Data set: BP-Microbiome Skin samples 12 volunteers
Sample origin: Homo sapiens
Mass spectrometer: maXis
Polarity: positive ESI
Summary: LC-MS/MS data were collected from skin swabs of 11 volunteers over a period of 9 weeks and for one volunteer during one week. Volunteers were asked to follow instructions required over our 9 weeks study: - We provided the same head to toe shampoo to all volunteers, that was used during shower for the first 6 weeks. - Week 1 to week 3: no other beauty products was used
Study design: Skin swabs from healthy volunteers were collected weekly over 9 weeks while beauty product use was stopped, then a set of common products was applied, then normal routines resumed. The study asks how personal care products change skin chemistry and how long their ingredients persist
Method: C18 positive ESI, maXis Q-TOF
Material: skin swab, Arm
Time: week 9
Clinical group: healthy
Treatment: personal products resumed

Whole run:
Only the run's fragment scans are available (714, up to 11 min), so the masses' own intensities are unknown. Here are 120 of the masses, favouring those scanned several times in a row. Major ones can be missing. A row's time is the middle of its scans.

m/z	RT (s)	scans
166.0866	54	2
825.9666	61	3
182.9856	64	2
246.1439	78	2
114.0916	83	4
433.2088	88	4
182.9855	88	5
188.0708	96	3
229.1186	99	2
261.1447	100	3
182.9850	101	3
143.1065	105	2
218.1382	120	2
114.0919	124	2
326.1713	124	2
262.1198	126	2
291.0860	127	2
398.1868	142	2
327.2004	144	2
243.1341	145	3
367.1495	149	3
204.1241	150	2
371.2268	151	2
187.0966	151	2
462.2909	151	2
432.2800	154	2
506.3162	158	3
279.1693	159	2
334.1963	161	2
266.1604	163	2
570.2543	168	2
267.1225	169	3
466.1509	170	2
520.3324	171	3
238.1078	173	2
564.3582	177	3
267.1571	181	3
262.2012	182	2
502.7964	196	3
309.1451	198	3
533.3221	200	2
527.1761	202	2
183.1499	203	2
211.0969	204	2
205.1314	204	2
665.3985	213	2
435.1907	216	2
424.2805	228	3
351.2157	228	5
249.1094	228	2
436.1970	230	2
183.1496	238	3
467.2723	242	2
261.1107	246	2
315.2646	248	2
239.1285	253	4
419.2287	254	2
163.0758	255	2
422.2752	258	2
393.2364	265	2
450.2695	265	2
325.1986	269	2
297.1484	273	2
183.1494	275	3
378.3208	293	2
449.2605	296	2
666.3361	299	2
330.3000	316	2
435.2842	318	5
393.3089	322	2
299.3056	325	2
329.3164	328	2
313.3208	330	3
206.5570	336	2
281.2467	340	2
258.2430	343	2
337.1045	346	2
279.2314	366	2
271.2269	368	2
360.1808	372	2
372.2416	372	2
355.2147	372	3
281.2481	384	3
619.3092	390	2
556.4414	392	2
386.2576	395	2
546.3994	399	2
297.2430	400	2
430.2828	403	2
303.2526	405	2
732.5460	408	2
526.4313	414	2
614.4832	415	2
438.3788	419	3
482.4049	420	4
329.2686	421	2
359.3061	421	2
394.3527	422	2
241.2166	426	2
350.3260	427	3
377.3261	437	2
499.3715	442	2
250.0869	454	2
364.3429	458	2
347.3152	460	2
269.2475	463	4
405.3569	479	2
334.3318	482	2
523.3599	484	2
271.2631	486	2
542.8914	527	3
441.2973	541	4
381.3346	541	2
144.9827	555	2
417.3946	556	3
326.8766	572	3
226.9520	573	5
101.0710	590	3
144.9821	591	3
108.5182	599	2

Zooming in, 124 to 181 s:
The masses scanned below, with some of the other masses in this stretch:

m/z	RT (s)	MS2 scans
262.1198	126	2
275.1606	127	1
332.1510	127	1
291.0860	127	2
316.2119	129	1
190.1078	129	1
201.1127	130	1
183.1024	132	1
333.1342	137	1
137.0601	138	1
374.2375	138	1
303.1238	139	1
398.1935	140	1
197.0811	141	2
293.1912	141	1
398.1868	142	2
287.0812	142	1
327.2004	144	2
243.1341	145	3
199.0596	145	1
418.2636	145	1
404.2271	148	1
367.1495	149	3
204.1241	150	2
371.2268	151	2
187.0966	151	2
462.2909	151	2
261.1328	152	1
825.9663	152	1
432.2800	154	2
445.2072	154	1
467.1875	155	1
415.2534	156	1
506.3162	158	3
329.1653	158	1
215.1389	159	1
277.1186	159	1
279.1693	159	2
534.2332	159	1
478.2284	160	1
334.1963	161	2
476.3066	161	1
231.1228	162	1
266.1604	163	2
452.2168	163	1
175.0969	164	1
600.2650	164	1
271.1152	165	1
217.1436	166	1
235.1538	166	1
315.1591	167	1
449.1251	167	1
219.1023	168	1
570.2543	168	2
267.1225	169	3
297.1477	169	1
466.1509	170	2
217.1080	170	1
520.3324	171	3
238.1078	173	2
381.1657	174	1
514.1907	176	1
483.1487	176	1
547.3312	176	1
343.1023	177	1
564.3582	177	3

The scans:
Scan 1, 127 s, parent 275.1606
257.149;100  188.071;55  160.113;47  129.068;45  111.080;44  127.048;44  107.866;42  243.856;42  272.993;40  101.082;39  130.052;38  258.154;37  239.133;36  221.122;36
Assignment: Tentative composition C12H23N2O5+. A better scan would help confirm this. Some main peaks are unassigned, so the spectrum may be mixed.

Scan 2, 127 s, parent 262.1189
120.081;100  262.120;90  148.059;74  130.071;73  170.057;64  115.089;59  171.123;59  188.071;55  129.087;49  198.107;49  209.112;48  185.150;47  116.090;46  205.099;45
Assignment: Tentative composition C13H16N3O3+. A better scan would help confirm this. Some main peaks are unassigned, so the spectrum may be mixed.

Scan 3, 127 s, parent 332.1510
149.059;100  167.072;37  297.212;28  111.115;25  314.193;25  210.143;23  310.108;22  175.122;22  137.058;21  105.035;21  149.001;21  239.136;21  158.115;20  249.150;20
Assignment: Tentative composition C18H22NO5+. A better scan would help confirm this. Some main peaks are unassigned, so the spectrum may be mixed.

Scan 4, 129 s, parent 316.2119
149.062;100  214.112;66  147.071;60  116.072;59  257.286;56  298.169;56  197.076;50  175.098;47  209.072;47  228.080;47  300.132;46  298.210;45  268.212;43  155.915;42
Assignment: Tentative composition C16H30NO5+. The call may need more than this one scan. Some main peaks are unassigned, so the spectrum may be mixed.

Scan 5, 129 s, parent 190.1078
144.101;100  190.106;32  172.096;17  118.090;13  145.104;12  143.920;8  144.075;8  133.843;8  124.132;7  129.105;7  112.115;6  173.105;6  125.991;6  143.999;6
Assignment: Composition C8H16NO4+; not identified further. Class: Carboxylic acids and derivatives. A better scan would help confirm this.
Annotated peaks: 144.101 = C7H14NO2+ (loss of CH2O2) | 172.096 = C8H14NO3+ (loss of H2O) | 190.106 = C8H16NO4+ precursor

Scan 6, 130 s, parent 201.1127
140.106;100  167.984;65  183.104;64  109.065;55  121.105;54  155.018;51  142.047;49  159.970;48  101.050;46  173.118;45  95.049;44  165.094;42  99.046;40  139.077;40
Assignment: Tentative composition C10H17O4+. A better scan would help confirm this. Some main peaks are unassigned, so the spectrum may be mixed.

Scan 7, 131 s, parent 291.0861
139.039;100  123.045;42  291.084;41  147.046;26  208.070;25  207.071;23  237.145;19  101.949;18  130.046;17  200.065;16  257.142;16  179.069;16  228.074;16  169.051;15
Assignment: Low-mass fragments fit 123.045 C7H7O2+.

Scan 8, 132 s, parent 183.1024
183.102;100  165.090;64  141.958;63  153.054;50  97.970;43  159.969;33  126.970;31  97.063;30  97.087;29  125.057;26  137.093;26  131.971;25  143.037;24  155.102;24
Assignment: Tentative composition C10H15O3+.

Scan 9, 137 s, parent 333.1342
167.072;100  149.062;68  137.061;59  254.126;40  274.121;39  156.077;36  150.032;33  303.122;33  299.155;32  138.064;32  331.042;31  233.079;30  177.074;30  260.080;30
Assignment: Tentative composition C18H21O6+. Some main peaks are unassigned, so the spectrum may be mixed.

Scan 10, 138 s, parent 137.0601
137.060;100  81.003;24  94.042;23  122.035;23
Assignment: Ion C8H9O2+, likely [M+H]+ of C8H8O2; structure open.
Structure candidates for C8H8O2 [M+H]+, most likely first: 7-methyl-2H-furo[2,3-c]pyran, CC1=C2OCC=C2C=CO1 (17%) | 2,7-dimethyl-6-oxabicyclo[3.1.1]hepta-1,3,5(7)-trien-3-ol, Cc1c(O)cc2c(C)c1O2 (9%) | 6-methoxy-2-oxabicyclo[2.2.2]octa-1(6),4,7-triene, COc1cc2ccc1OC2 (9%) | none of these (65%)

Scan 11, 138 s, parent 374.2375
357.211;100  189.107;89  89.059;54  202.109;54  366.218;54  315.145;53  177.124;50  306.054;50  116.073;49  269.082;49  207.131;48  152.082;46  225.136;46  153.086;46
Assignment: Losses from the precursor: NH3 to 357.211. Low-mass fragments fit 89.059 C4H9O2+. Commonly read as 89.059 (polyethylene glycol unit), though other structures fit.

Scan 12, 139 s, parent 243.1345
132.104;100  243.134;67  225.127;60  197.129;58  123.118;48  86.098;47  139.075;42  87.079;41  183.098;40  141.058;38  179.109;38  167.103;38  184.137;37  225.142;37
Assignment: Tentative composition C11H19N2O4+.

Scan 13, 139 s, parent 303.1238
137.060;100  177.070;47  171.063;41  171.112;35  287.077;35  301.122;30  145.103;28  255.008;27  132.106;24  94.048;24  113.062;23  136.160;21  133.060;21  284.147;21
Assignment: Tentative composition C17H19O5+. A better scan would help confirm this. Some main peaks are unassigned, so the spectrum may be mixed.

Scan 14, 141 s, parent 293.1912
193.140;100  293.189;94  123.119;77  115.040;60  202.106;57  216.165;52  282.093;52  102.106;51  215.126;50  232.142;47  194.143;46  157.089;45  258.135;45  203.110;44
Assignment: Unassigned.

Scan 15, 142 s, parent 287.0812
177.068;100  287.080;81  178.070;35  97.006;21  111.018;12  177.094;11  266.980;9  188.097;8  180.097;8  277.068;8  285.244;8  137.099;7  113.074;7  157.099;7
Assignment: Tentative composition C9H21O6P2+.
Structure candidates for C9H20O6P2 [M+H]+, most likely first: CCC1(COP(C)(=O)OC)COP(C)(=O)OC1 (43%) | none of these (57%)
Annotated peaks: 97.006 = CH6O3P+ | 177.068 = C7H14O3P+ | 287.080 = C9H21O6P2+ precursor

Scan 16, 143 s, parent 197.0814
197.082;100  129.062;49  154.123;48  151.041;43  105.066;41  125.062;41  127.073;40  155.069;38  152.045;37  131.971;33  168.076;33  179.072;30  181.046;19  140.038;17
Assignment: Composition C10H13O4+; not identified further. A better scan would help confirm this. Some main peaks are unassigned, so the spectrum may be mixed.

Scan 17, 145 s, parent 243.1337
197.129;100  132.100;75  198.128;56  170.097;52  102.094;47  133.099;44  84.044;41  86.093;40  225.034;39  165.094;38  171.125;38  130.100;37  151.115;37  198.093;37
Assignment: Tentative composition C11H19N2O4+. Some main peaks are unassigned, so the spectrum may be mixed.

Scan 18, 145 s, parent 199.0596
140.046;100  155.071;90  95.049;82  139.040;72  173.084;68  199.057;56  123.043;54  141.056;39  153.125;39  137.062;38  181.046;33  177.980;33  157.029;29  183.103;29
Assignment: Losses from the precursor: CO2 to 155.071. Candidate ion formulas, none certain: C9H11O5+ 0.84. If right, neutral C9H10O5, [M+H]+. Under C9H11O5+: fragments: 155.071 C8H11O3+, 139.040 C7H7O3+, 123.043 C7H7O2+, 95.049 C6H7O+. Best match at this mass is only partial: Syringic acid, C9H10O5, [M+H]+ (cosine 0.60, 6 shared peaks).

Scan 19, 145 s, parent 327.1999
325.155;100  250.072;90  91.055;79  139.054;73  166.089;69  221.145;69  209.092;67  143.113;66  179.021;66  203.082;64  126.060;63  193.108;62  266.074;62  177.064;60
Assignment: Composition C14H31O8+; not identified further. A better scan would help confirm this. Some main peaks are unassigned, so the spectrum may be mixed.

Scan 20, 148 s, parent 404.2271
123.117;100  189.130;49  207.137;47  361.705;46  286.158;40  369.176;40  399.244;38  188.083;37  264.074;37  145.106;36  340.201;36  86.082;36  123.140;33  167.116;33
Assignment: Tentative composition C19H34NO8+. A better scan would help confirm this. Some main peaks are unassigned, so the spectrum may be mixed.

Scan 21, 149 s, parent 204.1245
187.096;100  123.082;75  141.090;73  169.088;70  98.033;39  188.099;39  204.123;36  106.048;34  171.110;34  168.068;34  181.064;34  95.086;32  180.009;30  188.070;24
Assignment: Composition C9H18NO4+; not identified further. A better scan would help confirm this.

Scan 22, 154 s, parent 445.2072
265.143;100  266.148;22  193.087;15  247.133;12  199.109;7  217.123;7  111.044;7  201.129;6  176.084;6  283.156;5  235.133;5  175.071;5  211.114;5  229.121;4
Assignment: C21H32O10, [M+H]+: C12(C)COC(C)(CC(OC3OC(CO)C(O)C(O)C3O)C1)C2(O)C=CC(C)=CC(=O)O or an isomer (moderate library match). Compound class: Lipids and lipid-like molecules / Prenol lipids.
Annotated peaks: 111.044 = C6H7O2+ | 193.087 = C11H13O3+ | 217.123 = C14H17O2+ | 229.121 = C15H17O2+ | 235.133 = C14H19O3+ | 247.133 = C15H19O3+ | 265.143 = C15H21O4+

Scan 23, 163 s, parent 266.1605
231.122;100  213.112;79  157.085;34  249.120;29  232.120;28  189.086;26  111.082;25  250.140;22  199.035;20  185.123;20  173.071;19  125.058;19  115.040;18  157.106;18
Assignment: Tentatively the lipid MG 8:1;O2 (C11H20O6, [M+NH4]+).

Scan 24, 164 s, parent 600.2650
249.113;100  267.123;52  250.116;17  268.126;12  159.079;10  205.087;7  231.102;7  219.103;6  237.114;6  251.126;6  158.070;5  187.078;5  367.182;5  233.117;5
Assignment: Tentative: Lyoniresinol 9'-glucoside (C28H38O13, [M+NH4]+), COc1cc(C2c3c(cc(OC)c(O)c3OC)CC(CO)C2COC2OC(CO)C(O)C(O)C2O)cc(OC)c1O, or a close isomer. The isomer COc1cc(C2c3c(cc(OC)c(O)c3OC)CC(COC3OC(CO)C(O)C(O)C3O)C2CO)cc(OC)c1O fits about as well. Belongs to Lignans, neolignans and related compounds > Lignan glycosides.
Annotated peaks: 159.079 = C11H11O+ | 219.103 = C13H15O3+ | 231.102 = C14H15O3+ | 233.117 = C14H17O3+ | 237.114 = C13H17O4+ | 249.113 = C14H17O4+ | 251.126 = C14H19O4+ | 267.123 = C14H19O5+

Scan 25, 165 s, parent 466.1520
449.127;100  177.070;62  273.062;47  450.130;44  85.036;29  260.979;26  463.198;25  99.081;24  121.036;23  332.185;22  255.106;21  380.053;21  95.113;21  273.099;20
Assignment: Losses from the precursor: NH3 to 449.127. Low-mass fragments fit 99.081 C6H11O+.

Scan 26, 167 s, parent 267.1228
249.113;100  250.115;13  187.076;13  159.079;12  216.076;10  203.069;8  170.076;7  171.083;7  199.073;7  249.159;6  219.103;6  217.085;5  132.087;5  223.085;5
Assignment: Ion C14H19O5+, likely [M+H]+ of C14H18O5; structure open.
Annotated peaks: 187.076 = C12H11O2+ | 203.069 = C12H11O3+ | 217.085 = C13H13O3+ | 219.103 = C13H15O3+ (loss of CH4O2) | 249.113 = C14H17O4+ (loss of H2O)

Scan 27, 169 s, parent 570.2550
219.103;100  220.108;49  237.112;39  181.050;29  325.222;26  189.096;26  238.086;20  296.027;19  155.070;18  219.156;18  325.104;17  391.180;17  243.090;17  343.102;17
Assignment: Composition C27H40NO12+; not identified further. A better scan would help confirm this.
Annotated peaks: 155.070 = C8H11O3+ | 181.050 = C9H9O4+ | 219.103 = C13H15O3+ | 237.112 = C13H17O4+ | 238.086 = C15H12NO2+ | 325.222 = C15H33O7+ | 343.102 = C15H19O9+ | 391.180 = C14H31O12+

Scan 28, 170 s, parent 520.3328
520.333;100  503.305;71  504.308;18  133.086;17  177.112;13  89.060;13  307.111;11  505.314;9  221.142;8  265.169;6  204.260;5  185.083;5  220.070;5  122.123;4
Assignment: [M+NH4]+ of C22H46O12; best candidate, uncertain: undecaethylene glycol, OCCOCCOCCOCCOCCOCCOCCOCCOCCOCCOCCO.
Structure candidates for C22H46O12 [M+NH4]+, most likely first: undecaethylene glycol, OCCOCCOCCOCCOCCOCCOCCOCCOCCOCCOCCO (63%) | none of these (37%)
Annotated peaks: 89.060 = C4H9O2+ | 133.086 = C6H13O3+ | 177.112 = C8H17O4+ | 503.305 = C22H47O12+ (loss of NH3) | 520.333 = C22H50NO12+ precursor

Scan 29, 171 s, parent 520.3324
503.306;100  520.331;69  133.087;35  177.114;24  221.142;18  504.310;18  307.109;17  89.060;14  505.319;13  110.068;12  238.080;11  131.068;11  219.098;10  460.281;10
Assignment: Tentative composition C22H50NO12+. A better scan would help confirm this.
Annotated peaks: 89.060 = C4H9O2+ | 133.087 = C6H13O3+ | 503.306 = C22H47O12+ (loss of NH3) | 520.331 = C22H50NO12+ precursor

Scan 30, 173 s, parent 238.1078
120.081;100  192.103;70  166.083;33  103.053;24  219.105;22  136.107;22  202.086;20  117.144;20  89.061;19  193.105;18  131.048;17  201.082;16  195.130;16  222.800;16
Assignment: [M+H]+ of C12H15NO4; probably N-lactoyl-phenylalanine, CC(O)C(=O)NC(Cc1ccccc1)C(=O)O or a near isomer. Class: Carboxylic acids and derivatives.
Structure candidates for C12H15NO4 [M+H]+, most likely first: N-lactoyl-phenylalanine, CC(O)C(=O)NC(Cc1ccccc1)C(=O)O (43%) | 2-[(2-methoxyacetyl)amino]-3-phenylpropanoic acid, COCC(=O)NC(Cc1ccccc1)C(=O)O (8%) | none of these (49%)
Annotated peaks: 89.061 = C4H9O2+ | 103.053 = C8H7+ | 120.081 = C8H10N+ | 131.048 = C9H7O+ | 192.103 = C11H14NO2+ (loss of CH2O2) | 202.086 = C12H12NO2+ (loss of 2 H2O)

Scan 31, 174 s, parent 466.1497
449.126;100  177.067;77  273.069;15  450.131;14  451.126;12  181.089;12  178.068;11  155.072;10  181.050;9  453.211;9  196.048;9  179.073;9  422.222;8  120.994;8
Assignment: Candidate ion formulas, none certain: C20H29NNaO8S+ 0.20.

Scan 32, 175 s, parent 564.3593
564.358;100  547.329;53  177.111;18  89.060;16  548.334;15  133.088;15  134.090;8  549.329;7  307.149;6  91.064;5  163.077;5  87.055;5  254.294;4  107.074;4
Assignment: Tentative composition C24H54NO13+.
Annotated peaks: 89.060 = C4H9O2+ | 177.111 = C8H17O4+ | 547.329 = C24H51O13+ (loss of NH3) | 564.358 = C24H54NO13+ precursor

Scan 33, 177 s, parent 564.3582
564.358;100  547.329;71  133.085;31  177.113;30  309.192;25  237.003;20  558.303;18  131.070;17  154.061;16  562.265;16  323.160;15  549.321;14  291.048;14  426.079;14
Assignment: Likely dodecaethylene glycol, OCCOCCOCCOCCOCCOCCOCCOCCOCCOCCOCCOCCO (C24H50O13, [M+NH4]+).

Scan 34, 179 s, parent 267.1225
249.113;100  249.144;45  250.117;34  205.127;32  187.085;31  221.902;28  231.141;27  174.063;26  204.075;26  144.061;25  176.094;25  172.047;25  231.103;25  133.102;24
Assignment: Composition C14H19O5+; not identified further. Some main peaks are unassigned, so the spectrum may be mixed.

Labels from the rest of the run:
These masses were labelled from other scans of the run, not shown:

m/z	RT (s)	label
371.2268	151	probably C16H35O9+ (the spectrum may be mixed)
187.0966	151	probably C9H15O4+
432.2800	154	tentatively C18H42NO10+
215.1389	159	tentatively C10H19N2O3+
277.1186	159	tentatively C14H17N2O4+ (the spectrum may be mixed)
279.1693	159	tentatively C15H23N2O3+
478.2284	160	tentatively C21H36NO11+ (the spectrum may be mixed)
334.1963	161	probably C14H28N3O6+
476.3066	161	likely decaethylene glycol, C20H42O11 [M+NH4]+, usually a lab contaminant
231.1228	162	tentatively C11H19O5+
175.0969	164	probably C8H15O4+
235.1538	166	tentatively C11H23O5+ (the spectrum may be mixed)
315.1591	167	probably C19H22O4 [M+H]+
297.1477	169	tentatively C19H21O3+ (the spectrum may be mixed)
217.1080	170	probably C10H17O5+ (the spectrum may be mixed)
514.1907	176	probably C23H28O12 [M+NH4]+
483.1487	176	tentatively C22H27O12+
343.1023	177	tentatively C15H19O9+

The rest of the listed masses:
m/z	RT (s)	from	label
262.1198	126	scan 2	tentatively C13H16N3O3+ (the spectrum may be mixed)
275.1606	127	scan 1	tentatively C12H23N2O5+ (the spectrum may be mixed)
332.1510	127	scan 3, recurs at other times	tentatively C18H22NO5+ (the spectrum may be mixed) (perhaps background, or a peak's tail)
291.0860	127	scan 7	unknown
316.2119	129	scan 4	tentatively C16H30NO5+ (the spectrum may be mixed)
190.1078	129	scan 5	probably C8H16NO4+
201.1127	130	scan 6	tentatively C10H17O4+ (the spectrum may be mixed)
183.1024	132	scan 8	tentatively C10H15O3+
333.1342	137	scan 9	tentatively C18H21O6+ (the spectrum may be mixed)
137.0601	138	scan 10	probably C8H8O2 [M+H]+
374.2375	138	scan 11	unknown
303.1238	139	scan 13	tentatively C17H19O5+ (the spectrum may be mixed)
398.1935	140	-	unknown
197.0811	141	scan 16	probably C10H13O4+ (the spectrum may be mixed)
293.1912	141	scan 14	unknown
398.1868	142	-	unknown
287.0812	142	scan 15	tentatively C9H21O6P2+
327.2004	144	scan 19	probably C14H31O8+ (the spectrum may be mixed)
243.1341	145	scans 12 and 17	tentatively C11H19N2O4+
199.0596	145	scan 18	unknown
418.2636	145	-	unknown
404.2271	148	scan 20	tentatively C19H34NO8+ (the spectrum may be mixed)
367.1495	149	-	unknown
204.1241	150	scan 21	probably C9H18NO4+
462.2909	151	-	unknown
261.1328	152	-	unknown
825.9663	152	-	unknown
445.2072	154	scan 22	tentatively CC(C=CC1(O)C2(C)COC1(C)CC(OC1OC(CO)C(O)C(O)C1O)C2)=CC(=O)O or an isomer, C21H32O10 [M+H]+
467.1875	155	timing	probably [M+Na]+ of the molecule that gives 445.2072 (C21H32O10)
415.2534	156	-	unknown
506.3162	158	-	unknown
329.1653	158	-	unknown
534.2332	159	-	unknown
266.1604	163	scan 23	tentatively MG 8:1;O2, C11H20O6 [M+NH4]+
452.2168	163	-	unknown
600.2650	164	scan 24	tentatively Lyoniresinol 9'-glucoside or an isomer, C28H38O13 [M+NH4]+
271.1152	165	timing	probably [M+Na]+ of the molecule that gives 266.1604 (tentatively MG 8:1;O2)
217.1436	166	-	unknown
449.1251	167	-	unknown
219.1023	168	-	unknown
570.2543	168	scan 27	probably C27H40NO12+
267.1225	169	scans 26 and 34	probably C14H18O5 [M+H]+
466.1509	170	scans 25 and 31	unknown
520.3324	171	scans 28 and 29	tentatively undecaethylene glycol, C22H46O12 [M+NH4]+, usually a lab contaminant
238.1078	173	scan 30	likely N-lactoyl-phenylalanine or an isomer, C12H15NO4 [M+H]+
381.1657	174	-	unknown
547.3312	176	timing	probably [M+H]+ of the molecule that gives 564.3582 (likely dodecaethylene glycol), usually a lab contaminant
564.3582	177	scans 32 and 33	likely dodecaethylene glycol, C24H50O13 [M+NH4]+, usually a lab contaminant

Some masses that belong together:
- At 154 s, 2 masses probably come from one molecule, tentatively CC(C=CC1(O)C2(C)COC1(C)CC(OC1OC(CO)C(O)C(O)C1O)C2)=CC(=O)O or an isomer (C21H32O10): 445.2072 [M+H]+ and 467.1875 [M+Na]+.
- At 163 s, 2 masses probably come from one molecule, tentatively MG 8:1;O2 (C11H20O6): 266.1604 [M+NH4]+ and 271.1152 [M+Na]+.
- At 177 s, 2 masses probably come from one molecule, likely dodecaethylene glycol (C24H50O13), usually a lab contaminant: 564.3582 [M+NH4]+ and 547.3312 [M+H]+.